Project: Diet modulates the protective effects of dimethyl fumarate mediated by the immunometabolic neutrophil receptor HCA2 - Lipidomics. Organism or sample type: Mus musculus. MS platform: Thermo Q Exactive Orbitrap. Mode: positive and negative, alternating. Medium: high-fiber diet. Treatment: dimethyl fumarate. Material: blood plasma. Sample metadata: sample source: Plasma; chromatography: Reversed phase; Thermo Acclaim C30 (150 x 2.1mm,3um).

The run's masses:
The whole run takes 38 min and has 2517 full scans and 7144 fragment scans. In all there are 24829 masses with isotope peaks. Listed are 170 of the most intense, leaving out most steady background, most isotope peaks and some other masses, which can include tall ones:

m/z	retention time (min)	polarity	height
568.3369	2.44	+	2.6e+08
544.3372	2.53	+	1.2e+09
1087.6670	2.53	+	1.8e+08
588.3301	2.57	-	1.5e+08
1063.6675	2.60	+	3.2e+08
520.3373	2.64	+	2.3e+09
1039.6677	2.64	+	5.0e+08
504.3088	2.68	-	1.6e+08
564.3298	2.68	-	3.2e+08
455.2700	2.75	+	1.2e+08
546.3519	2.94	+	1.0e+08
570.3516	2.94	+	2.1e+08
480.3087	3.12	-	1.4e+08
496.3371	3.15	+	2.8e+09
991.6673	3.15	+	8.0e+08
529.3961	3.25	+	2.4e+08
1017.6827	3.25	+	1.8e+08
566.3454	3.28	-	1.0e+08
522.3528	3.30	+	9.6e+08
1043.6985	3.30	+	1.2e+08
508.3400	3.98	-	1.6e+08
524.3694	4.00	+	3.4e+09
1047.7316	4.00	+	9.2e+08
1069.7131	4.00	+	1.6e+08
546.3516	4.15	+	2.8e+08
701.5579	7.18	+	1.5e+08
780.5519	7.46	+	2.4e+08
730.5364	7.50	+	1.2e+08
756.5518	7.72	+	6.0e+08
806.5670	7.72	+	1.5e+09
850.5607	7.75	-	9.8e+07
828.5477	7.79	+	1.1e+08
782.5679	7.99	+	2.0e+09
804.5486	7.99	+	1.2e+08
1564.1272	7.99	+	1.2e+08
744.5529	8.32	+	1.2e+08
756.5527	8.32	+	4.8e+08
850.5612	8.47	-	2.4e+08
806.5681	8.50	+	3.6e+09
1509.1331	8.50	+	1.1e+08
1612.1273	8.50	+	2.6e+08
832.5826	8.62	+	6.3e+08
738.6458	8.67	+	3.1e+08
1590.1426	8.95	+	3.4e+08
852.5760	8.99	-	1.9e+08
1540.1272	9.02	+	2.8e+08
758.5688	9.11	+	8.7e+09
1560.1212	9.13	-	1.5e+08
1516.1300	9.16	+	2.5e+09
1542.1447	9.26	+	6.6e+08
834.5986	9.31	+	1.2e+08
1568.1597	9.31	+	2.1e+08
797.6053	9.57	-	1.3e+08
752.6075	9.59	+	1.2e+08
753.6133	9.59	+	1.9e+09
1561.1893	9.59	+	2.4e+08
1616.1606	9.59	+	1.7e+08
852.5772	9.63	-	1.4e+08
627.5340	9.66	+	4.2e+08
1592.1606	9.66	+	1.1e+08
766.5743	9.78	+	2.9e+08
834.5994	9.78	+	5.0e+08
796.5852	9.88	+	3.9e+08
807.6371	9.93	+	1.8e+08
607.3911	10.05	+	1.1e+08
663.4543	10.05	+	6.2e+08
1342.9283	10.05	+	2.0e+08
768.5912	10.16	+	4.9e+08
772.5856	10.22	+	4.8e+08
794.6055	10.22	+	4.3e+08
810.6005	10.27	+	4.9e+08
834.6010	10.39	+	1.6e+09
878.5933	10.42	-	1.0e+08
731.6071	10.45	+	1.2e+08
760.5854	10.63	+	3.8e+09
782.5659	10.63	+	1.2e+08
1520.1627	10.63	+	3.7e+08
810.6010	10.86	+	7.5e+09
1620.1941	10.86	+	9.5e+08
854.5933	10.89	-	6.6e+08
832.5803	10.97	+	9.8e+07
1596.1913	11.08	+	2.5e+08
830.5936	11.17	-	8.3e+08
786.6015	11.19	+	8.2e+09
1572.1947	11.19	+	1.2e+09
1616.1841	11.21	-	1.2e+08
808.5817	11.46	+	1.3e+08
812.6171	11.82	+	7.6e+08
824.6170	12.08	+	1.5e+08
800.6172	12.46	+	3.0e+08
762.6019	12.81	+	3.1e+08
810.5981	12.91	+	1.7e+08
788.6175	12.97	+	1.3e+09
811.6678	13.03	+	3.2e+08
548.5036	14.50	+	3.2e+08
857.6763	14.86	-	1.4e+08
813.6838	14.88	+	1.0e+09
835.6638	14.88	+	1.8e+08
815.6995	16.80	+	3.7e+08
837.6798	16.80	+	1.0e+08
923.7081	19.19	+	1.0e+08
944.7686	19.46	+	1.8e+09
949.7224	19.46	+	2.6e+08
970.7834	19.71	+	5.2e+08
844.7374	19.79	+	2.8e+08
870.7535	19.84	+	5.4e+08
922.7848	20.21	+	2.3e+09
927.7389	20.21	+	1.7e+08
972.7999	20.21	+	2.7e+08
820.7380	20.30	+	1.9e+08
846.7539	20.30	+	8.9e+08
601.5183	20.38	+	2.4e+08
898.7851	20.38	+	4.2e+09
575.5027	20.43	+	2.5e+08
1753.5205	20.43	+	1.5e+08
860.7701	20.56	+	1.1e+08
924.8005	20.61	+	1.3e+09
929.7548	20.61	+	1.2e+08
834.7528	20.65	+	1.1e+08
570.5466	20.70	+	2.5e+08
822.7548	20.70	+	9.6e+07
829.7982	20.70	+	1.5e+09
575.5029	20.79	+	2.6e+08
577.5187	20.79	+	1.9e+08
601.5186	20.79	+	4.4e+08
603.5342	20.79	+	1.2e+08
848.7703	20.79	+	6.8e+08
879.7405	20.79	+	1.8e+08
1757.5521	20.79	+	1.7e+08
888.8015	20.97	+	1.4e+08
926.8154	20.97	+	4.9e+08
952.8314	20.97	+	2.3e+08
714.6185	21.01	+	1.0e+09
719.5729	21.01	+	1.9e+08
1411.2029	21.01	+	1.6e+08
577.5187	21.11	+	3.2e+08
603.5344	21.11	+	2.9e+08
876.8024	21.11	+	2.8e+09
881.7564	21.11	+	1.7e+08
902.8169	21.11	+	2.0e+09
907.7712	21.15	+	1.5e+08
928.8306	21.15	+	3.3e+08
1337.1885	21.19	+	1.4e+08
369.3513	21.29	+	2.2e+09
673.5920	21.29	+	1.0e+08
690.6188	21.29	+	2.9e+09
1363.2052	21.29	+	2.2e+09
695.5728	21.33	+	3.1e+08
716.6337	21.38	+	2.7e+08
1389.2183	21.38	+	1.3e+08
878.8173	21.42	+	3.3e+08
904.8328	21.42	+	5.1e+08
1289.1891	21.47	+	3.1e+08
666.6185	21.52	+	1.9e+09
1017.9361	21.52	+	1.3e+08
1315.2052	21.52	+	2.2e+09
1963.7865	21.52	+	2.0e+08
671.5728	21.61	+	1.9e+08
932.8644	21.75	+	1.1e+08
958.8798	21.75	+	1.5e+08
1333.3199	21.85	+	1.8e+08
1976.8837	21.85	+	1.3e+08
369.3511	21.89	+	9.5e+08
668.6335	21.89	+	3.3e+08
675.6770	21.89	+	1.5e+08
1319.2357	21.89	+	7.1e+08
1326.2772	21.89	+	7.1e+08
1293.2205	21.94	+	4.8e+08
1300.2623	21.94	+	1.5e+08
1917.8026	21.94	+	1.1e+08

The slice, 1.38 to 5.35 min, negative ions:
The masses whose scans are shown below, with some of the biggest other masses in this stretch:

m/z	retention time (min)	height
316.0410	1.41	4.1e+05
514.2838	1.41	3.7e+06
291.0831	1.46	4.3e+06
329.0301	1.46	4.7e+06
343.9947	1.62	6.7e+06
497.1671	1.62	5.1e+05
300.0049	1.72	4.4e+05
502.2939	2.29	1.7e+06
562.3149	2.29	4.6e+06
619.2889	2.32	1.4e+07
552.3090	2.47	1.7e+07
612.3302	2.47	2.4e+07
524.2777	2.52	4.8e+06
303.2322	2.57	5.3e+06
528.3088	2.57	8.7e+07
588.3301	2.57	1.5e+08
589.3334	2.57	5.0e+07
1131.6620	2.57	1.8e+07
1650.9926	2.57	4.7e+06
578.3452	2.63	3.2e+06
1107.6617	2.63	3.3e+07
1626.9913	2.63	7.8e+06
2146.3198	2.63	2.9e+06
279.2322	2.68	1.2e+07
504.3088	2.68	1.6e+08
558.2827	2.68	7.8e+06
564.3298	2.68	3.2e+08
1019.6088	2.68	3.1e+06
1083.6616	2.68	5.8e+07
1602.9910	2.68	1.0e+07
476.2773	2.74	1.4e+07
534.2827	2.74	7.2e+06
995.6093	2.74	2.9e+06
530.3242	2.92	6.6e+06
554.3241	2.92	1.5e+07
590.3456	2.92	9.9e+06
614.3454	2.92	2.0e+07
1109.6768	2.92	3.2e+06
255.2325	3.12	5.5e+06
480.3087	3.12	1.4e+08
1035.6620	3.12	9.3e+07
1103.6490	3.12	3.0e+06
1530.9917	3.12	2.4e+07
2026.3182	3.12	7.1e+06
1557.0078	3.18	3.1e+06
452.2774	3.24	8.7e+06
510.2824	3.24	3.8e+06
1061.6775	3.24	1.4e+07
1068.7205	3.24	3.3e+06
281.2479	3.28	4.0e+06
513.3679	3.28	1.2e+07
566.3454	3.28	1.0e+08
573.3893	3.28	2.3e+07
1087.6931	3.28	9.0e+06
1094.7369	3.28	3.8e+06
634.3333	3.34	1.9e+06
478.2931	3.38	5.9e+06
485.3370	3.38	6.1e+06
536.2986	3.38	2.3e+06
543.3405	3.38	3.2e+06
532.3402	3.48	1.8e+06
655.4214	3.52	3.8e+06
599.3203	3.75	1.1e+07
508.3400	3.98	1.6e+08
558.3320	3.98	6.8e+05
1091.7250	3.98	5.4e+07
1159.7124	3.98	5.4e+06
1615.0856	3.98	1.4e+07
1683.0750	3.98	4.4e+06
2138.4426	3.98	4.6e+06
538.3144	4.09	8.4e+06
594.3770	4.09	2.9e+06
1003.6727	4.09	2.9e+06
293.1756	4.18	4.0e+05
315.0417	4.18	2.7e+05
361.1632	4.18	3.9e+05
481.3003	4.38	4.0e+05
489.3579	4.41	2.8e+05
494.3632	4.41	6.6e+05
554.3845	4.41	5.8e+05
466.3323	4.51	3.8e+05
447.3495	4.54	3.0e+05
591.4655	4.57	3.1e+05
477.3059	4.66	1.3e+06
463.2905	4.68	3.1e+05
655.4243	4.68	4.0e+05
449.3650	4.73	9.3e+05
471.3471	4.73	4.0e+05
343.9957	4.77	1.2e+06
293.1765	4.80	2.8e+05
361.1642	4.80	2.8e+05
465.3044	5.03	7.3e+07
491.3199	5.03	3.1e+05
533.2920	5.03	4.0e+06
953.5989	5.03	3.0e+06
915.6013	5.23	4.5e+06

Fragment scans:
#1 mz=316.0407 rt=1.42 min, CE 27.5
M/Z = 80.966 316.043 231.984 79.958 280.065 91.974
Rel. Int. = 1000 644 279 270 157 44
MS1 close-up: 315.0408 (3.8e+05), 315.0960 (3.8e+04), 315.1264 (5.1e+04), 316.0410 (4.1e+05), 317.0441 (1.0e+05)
Mass differences fit HCl to 280.065. Candidate ion formulas, none certain: C13H15ClNO4S- 0.37.

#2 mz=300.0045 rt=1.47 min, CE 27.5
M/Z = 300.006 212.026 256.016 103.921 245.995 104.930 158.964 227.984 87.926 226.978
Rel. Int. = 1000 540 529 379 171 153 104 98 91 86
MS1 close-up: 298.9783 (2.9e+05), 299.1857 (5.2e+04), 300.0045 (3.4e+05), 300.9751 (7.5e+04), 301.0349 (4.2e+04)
Reads as inorganic or metal-containing ion. Estimated probability 0.80.

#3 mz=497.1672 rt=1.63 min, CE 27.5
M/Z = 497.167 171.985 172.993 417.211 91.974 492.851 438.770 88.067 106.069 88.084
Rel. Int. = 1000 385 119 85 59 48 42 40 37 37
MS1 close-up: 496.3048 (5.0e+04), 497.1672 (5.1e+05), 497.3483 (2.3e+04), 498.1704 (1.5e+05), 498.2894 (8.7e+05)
C24H33O7S2-; most likely C24H34O7S2 as [M-H]-. No structure assigned. Estimated probability 0.97.
Assigned peaks: 497.167 C24H33O7S2- precursor; 417.211 C24H33O4S- loss of SO3; 172.993 C6H5O4S-
Ranked candidates for C24H34O7S2 [M-H]-: 3-dodecyl-4-(4-sulfophenoxy)benzenesulfonic acid, CCCCCCCCCCCCc1cc(S(=O)(=O)O)ccc1Oc1ccc(S(=O)(=O)O)cc1 (0.11); 4-dodecyl-2-(4-sulfophenoxy)benzenesulfonic acid, CCCCCCCCCCCCc1ccc(S(=O)(=O)O)c(Oc2ccc(S(=O)(=O)O)cc2)c1 (0.10); 2-dodecyl-4-(4-sulfophenoxy)benzenesulfonic acid, CCCCCCCCCCCCc1cc(Oc2ccc(S(=O)(=O)O)cc2)ccc1S(=O)(=O)O (0.08); 5-dodecyl-2-(4-sulfophenoxy)benzenesulfonic acid, CCCCCCCCCCCCc1ccc(Oc2ccc(S(=O)(=O)O)cc2)c(S(=O)(=O)O)c1 (0.05); something else (0.66)

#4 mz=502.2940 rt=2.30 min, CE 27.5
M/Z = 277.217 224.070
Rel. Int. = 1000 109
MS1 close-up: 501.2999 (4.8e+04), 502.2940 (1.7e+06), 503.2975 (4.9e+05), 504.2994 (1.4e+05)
Ion formula probably C25H45NO7P-. Estimated probability 0.76.
Assigned peaks: 277.217 C18H29O2-; 224.070 C7H15NO5P-

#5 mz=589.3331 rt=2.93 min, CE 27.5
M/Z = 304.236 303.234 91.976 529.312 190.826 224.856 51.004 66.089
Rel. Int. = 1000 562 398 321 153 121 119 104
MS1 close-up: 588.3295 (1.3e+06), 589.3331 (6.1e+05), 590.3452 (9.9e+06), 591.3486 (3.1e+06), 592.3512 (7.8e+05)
A weak lead: LPC 20:4, C28H50NO7P, [M+HCOO]-. What was isolated is the M+1 isotope of that ion. Estimated probability 0.53.

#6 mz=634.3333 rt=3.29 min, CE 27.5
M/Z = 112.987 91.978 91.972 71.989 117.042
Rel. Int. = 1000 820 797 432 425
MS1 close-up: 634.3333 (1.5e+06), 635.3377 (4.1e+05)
Ion formula probably C30H53NO11P-. Another ion of the same compound would help confirm this. Much of the strong signal is not assigned to this ion.

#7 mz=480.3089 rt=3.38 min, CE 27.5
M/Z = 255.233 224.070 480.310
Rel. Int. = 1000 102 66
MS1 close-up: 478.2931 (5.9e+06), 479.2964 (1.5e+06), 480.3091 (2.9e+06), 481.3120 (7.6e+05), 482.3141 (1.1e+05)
C23H47NO7P-; most likely C23H48NO7P as [M-H]-. No structure assigned. Estimated probability 0.99.
Assigned peaks: 480.310 C23H47NO7P- precursor; 255.233 C16H31O2-; 224.070 C7H15NO5P-

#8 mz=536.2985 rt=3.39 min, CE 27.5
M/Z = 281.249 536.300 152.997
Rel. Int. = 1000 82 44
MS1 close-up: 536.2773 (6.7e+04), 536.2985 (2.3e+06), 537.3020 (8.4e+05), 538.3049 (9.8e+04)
Tentatively CCCCCCCCC=CCCCCCCCC(=O)OCC(O)COP(=O)(O)OCC(N)C(=O)OC or a related isomer (C25H48NO9P, [M-H]-). Estimated probability 0.50. Class: Glycerophospholipids.
Assigned peaks: 536.300 C25H47NO9P- precursor; 281.249 C18H33O2-; 152.997 C3H6O5P-
Ranked candidates for C25H48NO9P [M-H]-: CCCCCCCCC=CCCCCCCCC(=O)OCC(O)COP(=O)(O)OCC(N)C(=O)OC (0.35); CCCCCCCCC=CCCCCCCCC(=O)OC(COC)COP(=O)(O)OCC(N)C(=O)O (0.08); CCCCCCCCC=CCCCCCCCC(=O)OCC(COC)OP(=O)(O)OCC(N)C(=O)O (0.07); CCCCCCCCC=CCCCCCCCC(=O)OCC(COP(=O)(O)OCC(N)C(=O)O)OC (0.05); something else (0.45)

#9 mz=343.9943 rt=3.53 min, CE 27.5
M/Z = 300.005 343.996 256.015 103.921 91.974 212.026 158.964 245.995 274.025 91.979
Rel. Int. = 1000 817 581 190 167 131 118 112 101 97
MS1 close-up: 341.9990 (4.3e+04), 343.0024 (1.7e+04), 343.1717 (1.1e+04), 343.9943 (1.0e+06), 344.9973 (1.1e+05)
Mass differences fit CO2 to 300.005.

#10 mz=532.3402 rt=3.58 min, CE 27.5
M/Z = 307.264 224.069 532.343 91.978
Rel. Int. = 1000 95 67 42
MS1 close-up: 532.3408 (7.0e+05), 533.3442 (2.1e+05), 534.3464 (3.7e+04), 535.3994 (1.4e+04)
C27H51NO7P-; most likely C27H52NO7P as [M-H]-. No structure assigned. Estimated probability 0.84.
Assigned peaks: 532.343 C27H51NO7P- precursor; 307.264 C20H35O2-; 224.069 C7H15NO5P-
Ranked candidates for C27H52NO7P [M-H]-: CCCCCC=CCC=CCCCCCCCCCC(=O)OCC(O)COP(=O)(O)OCCN(C)C (in silico) (0.20); something else (0.80)

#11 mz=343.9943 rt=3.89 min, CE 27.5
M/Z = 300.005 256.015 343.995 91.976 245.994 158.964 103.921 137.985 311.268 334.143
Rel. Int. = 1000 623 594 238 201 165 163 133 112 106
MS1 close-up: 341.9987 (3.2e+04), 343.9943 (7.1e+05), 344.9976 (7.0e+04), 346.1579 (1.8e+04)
Mass differences fit CO2 to 300.005. Candidate ion formulas, none certain: C8H12NO10P2- 0.54. The first would be C8H13NO10P2 as [M-H]-. If C8H12NO10P2-: fragments: 300.005 C7H12NO8P2-, 256.015 C6H12NO6P2-, 245.994 C4H10NO7P2-.

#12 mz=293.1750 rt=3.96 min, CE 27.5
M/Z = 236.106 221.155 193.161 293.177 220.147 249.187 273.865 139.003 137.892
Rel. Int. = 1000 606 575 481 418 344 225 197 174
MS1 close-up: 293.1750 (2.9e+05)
Likely CC(C)(C)C1=CC(O)(CCC(=O)O)C=C(C(C)(C)C)C1=O or a close isomer (C17H26O4, [M-H]-). Estimated probability 0.79. Class: Prenol lipids.
Assigned peaks: 293.177 C17H25O4- precursor; 249.187 C16H25O2- loss of CO2; 221.155 C14H21O2- loss of C3H4O2; 193.161 C13H21O- loss of C4H4O3
Ranked candidates for C17H26O4 [M-H]-: CC(C)(C)C1=CC(O)(CCC(=O)O)C=C(C(C)(C)C)C1=O (0.43); something else (0.57)

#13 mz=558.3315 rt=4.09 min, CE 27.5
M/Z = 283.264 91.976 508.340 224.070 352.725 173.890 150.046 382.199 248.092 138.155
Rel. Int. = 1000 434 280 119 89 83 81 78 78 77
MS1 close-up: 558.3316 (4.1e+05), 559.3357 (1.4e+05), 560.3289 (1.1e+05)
Likely the lipid LPC 18:0 (C26H54NO7P, [M+Cl]-). This scan alone may not settle the call. Estimated probability 0.80.
Assigned peaks: 283.264 C18H35O2-

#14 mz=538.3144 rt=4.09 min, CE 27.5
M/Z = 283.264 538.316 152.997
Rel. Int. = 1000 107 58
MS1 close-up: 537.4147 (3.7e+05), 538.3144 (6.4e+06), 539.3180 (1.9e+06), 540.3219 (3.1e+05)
C25H49NO9P-; most likely C25H50NO9P as [M-H]-. No structure assigned. Estimated probability 0.93.
Assigned peaks: 538.316 C25H49NO9P- precursor; 283.264 C18H35O2-; 152.997 C3H6O5P-
Ranked candidates for C25H50NO9P [M-H]-: CCCCCCCCCCCCCCCCCC(=O)OCC(O)COP(=O)(O)OCC(N)C(=O)OC (0.22); CCCCCCCCCCCCCCCCCC(=O)OCC(COP(=O)(O)OCC(N)C(=O)O)OC (0.05); something else (0.73)

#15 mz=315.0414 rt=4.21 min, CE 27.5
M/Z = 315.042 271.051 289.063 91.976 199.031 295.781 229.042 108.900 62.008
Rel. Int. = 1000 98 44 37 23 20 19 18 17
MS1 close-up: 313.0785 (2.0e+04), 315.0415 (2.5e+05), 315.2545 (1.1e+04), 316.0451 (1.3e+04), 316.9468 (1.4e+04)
Mass differences fit CO2 to 271.051, C3H2O3 to 229.042.

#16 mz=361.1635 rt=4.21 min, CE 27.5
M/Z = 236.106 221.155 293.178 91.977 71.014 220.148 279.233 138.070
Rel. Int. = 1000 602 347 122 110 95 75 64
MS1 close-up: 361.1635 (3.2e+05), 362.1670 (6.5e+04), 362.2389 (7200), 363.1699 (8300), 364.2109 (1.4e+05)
This mass peaks at the same time as that of scan 12, and the two masses fit one molecule, C17H26O4, as [M-H]- there and [M-H+HCOONa]- here. The ion is then C18H26NaO6-.
Assigned peaks: 293.178 C17H25O4- loss of CHNaO2; 221.155 C14H21O2- loss of C4H5NaO4; 71.014 C3H3O2-

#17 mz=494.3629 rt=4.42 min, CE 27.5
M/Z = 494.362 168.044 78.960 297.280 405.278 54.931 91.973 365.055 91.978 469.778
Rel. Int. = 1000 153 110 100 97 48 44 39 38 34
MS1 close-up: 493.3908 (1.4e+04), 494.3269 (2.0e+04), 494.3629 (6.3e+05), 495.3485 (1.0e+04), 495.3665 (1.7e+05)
Ion formula probably C25H53NO6P-. Estimated probability 0.65.
Assigned peaks: 494.362 C25H53NO6P- precursor; 405.278 C21H42O5P- loss of C4H11NO; 297.280 C19H37O2- loss of C6H16NO4P; 168.044 C4H11NO4P-; 78.960 O3P-
Ranked candidates for C25H54NO6P [M-H]-: CCCCCCCCCCCCCCCCCCOCC(O)COP(=O)(O)OCCN(C)C (0.16); something else (0.84)

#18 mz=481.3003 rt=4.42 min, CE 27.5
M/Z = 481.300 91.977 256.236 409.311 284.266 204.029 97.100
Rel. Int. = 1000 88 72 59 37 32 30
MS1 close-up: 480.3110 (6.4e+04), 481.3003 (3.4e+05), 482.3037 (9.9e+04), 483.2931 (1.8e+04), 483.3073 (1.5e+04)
Ion formula probably C27H45O5S-. Another ion of the same compound would help confirm this.

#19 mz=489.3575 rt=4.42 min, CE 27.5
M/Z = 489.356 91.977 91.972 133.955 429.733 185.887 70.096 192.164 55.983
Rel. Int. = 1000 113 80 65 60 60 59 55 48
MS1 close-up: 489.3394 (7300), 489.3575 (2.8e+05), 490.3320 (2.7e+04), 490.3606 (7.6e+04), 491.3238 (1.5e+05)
Ion formula probably C28H50NaO5-. Another ion of the same compound would help confirm this.

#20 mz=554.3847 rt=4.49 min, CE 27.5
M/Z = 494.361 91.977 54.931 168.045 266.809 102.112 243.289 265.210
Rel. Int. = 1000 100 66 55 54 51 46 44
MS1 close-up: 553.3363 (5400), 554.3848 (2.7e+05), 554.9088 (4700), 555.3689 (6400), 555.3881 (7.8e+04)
A weak lead: LPC O-18:0, C26H56NO6P, [M+HCOO]-. This scan alone may not settle the call. Estimated probability 0.57.
Assigned peaks: 494.361 C25H53NO6P- loss of C2H4O2

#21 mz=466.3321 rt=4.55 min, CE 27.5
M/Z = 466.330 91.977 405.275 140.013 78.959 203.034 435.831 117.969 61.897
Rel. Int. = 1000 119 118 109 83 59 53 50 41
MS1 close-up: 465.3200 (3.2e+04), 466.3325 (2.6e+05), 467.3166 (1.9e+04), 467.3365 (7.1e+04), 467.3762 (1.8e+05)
Ion formula probably C23H49NO6P-. This scan alone may not settle the call.

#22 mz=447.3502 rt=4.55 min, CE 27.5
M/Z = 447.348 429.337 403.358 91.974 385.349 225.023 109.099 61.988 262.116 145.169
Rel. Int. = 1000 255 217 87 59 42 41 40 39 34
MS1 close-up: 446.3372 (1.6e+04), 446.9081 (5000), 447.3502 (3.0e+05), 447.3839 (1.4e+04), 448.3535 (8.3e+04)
Composition C28H47O4-; not identified further. This scan alone may not settle the call. Estimated probability 0.96.
Assigned peaks: 447.348 C28H47O4- precursor; 429.337 C28H45O3- loss of H2O; 403.358 C27H47O2- loss of CO2; 385.349 C27H45O- loss of CH2O3

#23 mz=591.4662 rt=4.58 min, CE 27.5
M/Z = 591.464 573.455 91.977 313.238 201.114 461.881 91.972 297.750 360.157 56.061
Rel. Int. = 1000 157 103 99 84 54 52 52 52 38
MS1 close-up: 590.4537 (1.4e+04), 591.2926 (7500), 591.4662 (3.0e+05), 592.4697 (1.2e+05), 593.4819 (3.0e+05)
Ion formula probably C36H63O6-. This scan alone may not settle the call.

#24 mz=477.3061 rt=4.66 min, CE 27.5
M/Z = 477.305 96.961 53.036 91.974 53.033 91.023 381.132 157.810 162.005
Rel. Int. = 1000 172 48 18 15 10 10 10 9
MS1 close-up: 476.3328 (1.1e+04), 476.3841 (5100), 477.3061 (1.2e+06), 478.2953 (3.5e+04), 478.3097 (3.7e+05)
Ion formula probably C28H45O4S-. Estimated probability 0.82.
Assigned peaks: 477.305 C28H45O4S- precursor; 96.961 HO4S-; 91.023 C3H7OS-
Ranked candidates for C28H46O4S [M-H]-: 24-methylene-cholesterol sulfate, C=C(CCC(C)C1CCC2C3CC=C4CC(OS(=O)(=O)O)CCC4(C)C3CCC12C)C(C)C (0.28); C=CC(C)CCCC(C)C1CCC2C3CC=C4CC(OS(=O)(=O)O)CCC4(C)C3CCC12C (0.06); something else (0.66)

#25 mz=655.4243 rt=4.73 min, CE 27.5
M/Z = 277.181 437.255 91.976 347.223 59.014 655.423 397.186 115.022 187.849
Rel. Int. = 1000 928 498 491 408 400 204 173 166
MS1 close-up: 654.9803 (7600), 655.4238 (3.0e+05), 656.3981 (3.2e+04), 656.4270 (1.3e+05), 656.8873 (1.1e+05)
Tentatively CC(C)(C)c1cc(CCC(=O)OCC(CO)(CO)COC(=O)CCc2cc(C(C)(C)C)c(O)c(C(C)(C)C)c2)cc(C(C)(C)C)c1O or a related isomer (C39H60O8, [M-H]-). Estimated probability 0.53.
Assigned peaks: 655.423 C39H59O8- precursor; 437.255 C24H37O7-; 397.186 C20H29O8-; 347.223 C21H31O4-; 277.181 C17H25O3-; 59.014 C2H3O2-
Ranked candidates for C39H60O8 [M-H]-: CC(C)(C)c1cc(CCC(=O)OCC(CO)(CO)COC(=O)CCc2cc(C(C)(C)C)c(O)c(C(C)(C)C)c2)cc(C(C)(C)C)c1O (0.41); something else (0.59)

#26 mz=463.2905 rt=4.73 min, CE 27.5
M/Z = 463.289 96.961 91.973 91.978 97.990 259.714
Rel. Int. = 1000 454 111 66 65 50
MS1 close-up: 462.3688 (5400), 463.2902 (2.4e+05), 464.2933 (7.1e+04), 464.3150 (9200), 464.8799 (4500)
Ion formula probably C27H43O4S-. This scan alone may not settle the call. Estimated probability 0.72.
Assigned peaks: 463.289 C27H43O4S- precursor; 96.961 HO4S-
Ranked candidates for C27H44O4S [M-H]-: Vitamin D3 sulfoconjugate, C=C1CCC(OS(=O)(=O)O)CC1=CC=C1CCCC2(C)C1CCC2C(C)CCCC(C)C (0.22); cholesta-5,7-dien-3beta-ol 3-sulfate, CC(C)CCCC(C)C1CCC2C3=CC=C4CC(OS(=O)(=O)O)CCC4(C)C3CCC21C (0.07); CC(C)=CCCC(C)C1CCC2C3CC=C4CC(OS(=O)(=O)O)CCC4(C)C3CCC12C (0.03); CC(C)CCCC(C)C1CCC2C3=C(CCC21C)C1(C)CCC(OS(=O)(=O)O)CC1C=C3 (0.03); something else (0.65)

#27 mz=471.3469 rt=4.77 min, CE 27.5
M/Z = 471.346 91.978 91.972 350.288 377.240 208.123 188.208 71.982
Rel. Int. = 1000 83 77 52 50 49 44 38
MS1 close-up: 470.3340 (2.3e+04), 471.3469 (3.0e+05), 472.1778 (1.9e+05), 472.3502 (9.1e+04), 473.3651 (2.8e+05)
Ion formula probably C28H48NaO4-. Another ion of the same compound would help confirm this.

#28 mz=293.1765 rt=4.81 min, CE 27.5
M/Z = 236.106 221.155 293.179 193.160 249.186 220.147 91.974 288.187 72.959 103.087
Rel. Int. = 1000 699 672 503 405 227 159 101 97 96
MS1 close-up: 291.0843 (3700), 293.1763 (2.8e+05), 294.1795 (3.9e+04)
Likely CC(C)(C)C1=CC(O)(CCC(=O)O)C=C(C(C)(C)C)C1=O or a close isomer (C17H26O4, [M-H]-). Estimated probability 0.79.
Assigned peaks: 293.179 C17H25O4- precursor; 249.186 C16H25O2- loss of CO2; 221.155 C14H21O2- loss of C3H4O2; 193.160 C13H21O- loss of C4H4O3
Ranked candidates for C17H26O4 [M-H]-: CC(C)(C)C1=CC(O)(CCC(=O)O)C=C(C(C)(C)C)C1=O (0.43); something else (0.57)

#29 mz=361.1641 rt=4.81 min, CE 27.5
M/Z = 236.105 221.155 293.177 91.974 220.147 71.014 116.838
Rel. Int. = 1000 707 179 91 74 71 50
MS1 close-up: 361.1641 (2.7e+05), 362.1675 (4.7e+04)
Appears at about the same time as scan 28, and together they fit one molecule, C17H26O4, as [M-H]- there and [M-H+HCOONa]- here. That would make the ion C18H26NaO6-.
Assigned peaks: 293.177 C17H25O4- loss of CHNaO2; 71.014 C3H3O2-

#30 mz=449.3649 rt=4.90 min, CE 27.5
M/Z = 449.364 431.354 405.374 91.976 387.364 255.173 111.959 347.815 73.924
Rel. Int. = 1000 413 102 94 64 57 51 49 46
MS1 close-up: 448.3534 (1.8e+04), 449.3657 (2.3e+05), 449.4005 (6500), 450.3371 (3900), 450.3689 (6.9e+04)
A weak lead: FA 28:3;O2, C28H50O4, [M-H]-. Estimated probability 0.72.
Assigned peaks: 449.364 C28H49O4- precursor; 431.354 C28H47O3- loss of H2O; 405.374 C27H49O2- loss of CO2; 387.364 C27H47O- loss of CH2O3

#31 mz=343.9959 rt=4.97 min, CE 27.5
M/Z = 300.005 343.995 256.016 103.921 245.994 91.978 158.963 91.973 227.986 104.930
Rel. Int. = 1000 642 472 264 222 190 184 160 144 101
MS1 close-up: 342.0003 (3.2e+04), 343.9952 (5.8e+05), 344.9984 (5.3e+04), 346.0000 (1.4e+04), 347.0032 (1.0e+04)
Candidate ion formulas, none certain: C7H11N3O9PS- 0.36.

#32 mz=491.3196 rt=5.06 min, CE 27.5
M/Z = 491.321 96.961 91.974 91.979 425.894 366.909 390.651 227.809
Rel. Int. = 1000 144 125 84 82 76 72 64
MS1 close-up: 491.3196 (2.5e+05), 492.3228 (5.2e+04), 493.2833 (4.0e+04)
Ion formula probably C29H47O4S-. This scan alone may not settle the call.

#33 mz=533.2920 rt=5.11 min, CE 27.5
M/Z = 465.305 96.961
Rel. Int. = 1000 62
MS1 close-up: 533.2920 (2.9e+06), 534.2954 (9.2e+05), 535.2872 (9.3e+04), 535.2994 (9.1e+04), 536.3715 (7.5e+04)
Likely cholesterol sulfate, CC(C)CCCC(C)C1CCC2C3CC=C4CC(OS(=O)(=O)O)CCC4(C)C3CCC12C or a close isomer (C27H46O4S, [M-H+HCOONa]-). Another ion of the same compound would help confirm this. Estimated probability 0.73.
Assigned peaks: 96.961 HO4S-

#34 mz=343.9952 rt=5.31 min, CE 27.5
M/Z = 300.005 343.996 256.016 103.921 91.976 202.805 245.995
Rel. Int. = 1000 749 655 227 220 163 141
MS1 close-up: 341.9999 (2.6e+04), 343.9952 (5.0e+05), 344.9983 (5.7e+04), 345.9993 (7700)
Mass differences fit CO2 to 300.005. Candidate ion formulas, none certain: C8H12NO10P2- 0.15.

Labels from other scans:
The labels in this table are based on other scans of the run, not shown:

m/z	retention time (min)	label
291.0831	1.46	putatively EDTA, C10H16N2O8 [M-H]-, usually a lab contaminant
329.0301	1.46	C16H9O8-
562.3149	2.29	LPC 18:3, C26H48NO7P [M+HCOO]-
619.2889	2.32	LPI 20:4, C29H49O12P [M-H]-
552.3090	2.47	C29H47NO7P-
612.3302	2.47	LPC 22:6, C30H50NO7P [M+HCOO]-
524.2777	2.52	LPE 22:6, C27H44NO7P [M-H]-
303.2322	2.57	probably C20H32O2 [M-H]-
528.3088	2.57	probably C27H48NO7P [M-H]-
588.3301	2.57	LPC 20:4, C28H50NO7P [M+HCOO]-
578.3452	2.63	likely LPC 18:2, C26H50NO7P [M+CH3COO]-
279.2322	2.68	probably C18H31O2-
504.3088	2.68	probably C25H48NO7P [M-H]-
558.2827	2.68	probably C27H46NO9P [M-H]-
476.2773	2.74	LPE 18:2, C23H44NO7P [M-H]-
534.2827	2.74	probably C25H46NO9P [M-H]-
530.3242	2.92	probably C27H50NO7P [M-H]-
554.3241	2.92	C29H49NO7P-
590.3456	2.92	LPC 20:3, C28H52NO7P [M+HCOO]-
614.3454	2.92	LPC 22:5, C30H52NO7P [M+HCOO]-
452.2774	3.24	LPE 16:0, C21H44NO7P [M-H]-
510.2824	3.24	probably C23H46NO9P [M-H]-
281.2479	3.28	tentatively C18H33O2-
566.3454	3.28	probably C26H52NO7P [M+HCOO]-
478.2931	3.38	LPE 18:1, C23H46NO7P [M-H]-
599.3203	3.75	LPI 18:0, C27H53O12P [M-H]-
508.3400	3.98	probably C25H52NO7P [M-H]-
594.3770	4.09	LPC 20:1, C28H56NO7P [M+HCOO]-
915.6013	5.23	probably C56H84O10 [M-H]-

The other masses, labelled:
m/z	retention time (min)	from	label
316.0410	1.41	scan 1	unassigned
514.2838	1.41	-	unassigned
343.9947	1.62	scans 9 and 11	unassigned
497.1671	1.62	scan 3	probably C24H34O7S2 [M-H]-
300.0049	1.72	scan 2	probably an inorganic or metal-containing ion
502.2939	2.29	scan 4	tentatively C25H45NO7P-
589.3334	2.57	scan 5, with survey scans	probably an isotope peak of 588.3301
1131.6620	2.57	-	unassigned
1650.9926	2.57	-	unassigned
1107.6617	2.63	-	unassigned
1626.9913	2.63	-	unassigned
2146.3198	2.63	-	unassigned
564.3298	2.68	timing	probably [M+HCOO]- of the molecule that gives 578.3452 (likely LPC 18:2)
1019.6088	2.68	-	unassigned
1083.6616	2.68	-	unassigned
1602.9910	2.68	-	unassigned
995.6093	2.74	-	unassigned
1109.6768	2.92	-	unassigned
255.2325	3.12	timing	probably an in-source fragment of the molecule that gives 480.3087 (C23H48NO7P)
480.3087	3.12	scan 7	probably C23H48NO7P [M-H]-
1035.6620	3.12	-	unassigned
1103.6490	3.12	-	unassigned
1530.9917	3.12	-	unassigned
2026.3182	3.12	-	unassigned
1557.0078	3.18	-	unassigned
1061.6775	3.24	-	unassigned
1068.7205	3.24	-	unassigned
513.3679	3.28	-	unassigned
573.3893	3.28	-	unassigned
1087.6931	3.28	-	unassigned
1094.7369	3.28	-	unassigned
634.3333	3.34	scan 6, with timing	tentatively C30H53NO11P- (the spectrum may be mixed), though it may just be [M+HCOO+HCOONa]- of the molecule that gives 566.3454 (C26H52NO7P)
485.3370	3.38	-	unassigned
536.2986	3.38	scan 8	tentatively CCCCCCCCC=CCCCCCCCC(=O)OCC(O)COP(=O)(O)OCC(N)C(=O)OC or an isomer, C25H48NO9P [M-H]-
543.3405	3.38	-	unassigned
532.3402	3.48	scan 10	probably C27H52NO7P [M-H]-
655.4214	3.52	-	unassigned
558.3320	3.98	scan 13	likely LPC 18:0, C26H54NO7P [M+Cl]-
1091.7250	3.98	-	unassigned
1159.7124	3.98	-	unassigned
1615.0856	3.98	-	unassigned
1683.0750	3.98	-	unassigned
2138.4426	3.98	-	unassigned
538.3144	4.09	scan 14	probably C25H50NO9P [M-H]-
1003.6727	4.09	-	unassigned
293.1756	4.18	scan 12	likely CC(C)(C)C1=CC(O)(CCC(=O)O)C=C(C(C)(C)C)C1=O or an isomer, C17H26O4 [M-H]-, usually a lab contaminant
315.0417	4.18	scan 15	unassigned
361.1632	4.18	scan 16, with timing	probably [M-H+HCOONa]- of the molecule that gives 293.1756 (likely CC(C)(C)C1=CC(O)(CCC(=O)O)C=C(C(C)(C)C)C1=O or an isomer), usually a lab contaminant
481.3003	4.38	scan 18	tentatively C27H45O5S-
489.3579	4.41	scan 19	tentatively C28H50NaO5-
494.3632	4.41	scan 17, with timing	C25H53NO6P-, probably an in-source fragment of the molecule that gives 554.3845 (tentatively LPC O-18:0)
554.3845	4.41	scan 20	tentatively LPC O-18:0, C26H56NO6P [M+HCOO]-
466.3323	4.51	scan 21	tentatively C23H49NO6P-
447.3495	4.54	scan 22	probably C28H47O4-
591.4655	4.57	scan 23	tentatively C36H63O6-
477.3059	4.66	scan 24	tentatively C28H45O4S-
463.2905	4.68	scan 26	tentatively C27H43O4S-
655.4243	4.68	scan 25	tentatively CC(C)(C)c1cc(CCC(=O)OCC(CO)(CO)COC(=O)CCc2cc(C(C)(C)C)c(O)c(C(C)(C)C)c2)cc(C(C)(C)C)c1O or an isomer, C39H60O8 [M-H]-, usually a lab contaminant
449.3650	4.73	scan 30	tentatively FA 28:3;O2, C28H50O4 [M-H]-
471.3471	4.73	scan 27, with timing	probably [M+Na-2H]- of the molecule that gives 449.3650 (tentatively FA 28:3;O2)
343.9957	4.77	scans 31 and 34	unassigned
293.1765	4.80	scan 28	likely CC(C)(C)C1=CC(O)(CCC(=O)O)C=C(C(C)(C)C)C1=O or an isomer, C17H26O4 [M-H]-, usually a lab contaminant
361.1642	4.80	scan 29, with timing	probably [M-H+HCOONa]- of the molecule that gives 293.1765 (likely CC(C)(C)C1=CC(O)(CCC(=O)O)C=C(C(C)(C)C)C1=O or an isomer), usually a lab contaminant
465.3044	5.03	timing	probably [M-H]- of the molecule that gives 533.2920 (likely cholesterol sulfate or an isomer)
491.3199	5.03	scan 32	tentatively C29H47O4S-
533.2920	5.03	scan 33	likely cholesterol sulfate or an isomer, C27H46O4S [M-H+HCOONa]-
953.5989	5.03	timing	probably [2M+Na-2H]- of the molecule that gives 533.2920 (likely cholesterol sulfate or an isomer)

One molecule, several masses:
- At 2.63 min, 2 masses probably come from one molecule, likely LPC 18:2 (C26H50NO7P): 578.3452 [M+CH3COO]- and 564.3298 [M+HCOO]-.
- At 3.12 min, 2 masses probably come from one molecule, C23H48NO7P: 480.3087 [M-H]- and 255.2325 fragment.
- At 4.18 min, 2 masses probably come from one molecule, likely CC(C)(C)C1=CC(O)(CCC(=O)O)C=C(C(C)(C)C)C1=O or an isomer (C17H26O4), usually a lab contaminant: 293.1756 [M-H]- and 361.1632 [M-H+HCOONa]-.
- At 4.41 min, 2 masses probably come from one molecule, tentatively LPC O-18:0 (C26H56NO6P): 554.3845 [M+HCOO]- and 494.3632 fragment.
- At 4.73 min, 2 masses probably come from one molecule, tentatively FA 28:3;O2 (C28H50O4): 449.3650 [M-H]- and 471.3471 [M+Na-2H]-.
- At 4.80 min, 2 masses probably come from one molecule, likely CC(C)(C)C1=CC(O)(CCC(=O)O)C=C(C(C)(C)C)C1=O or an isomer (C17H26O4), usually a lab contaminant: 293.1765 [M-H]- and 361.1642 [M-H+HCOONa]-.
- At 5.03 min, 3 masses probably come from one molecule, likely cholesterol sulfate or an isomer (C27H46O4S): 533.2920 [M-H+HCOONa]-, 465.3044 [M-H]- and 953.5989 [2M+Na-2H]-.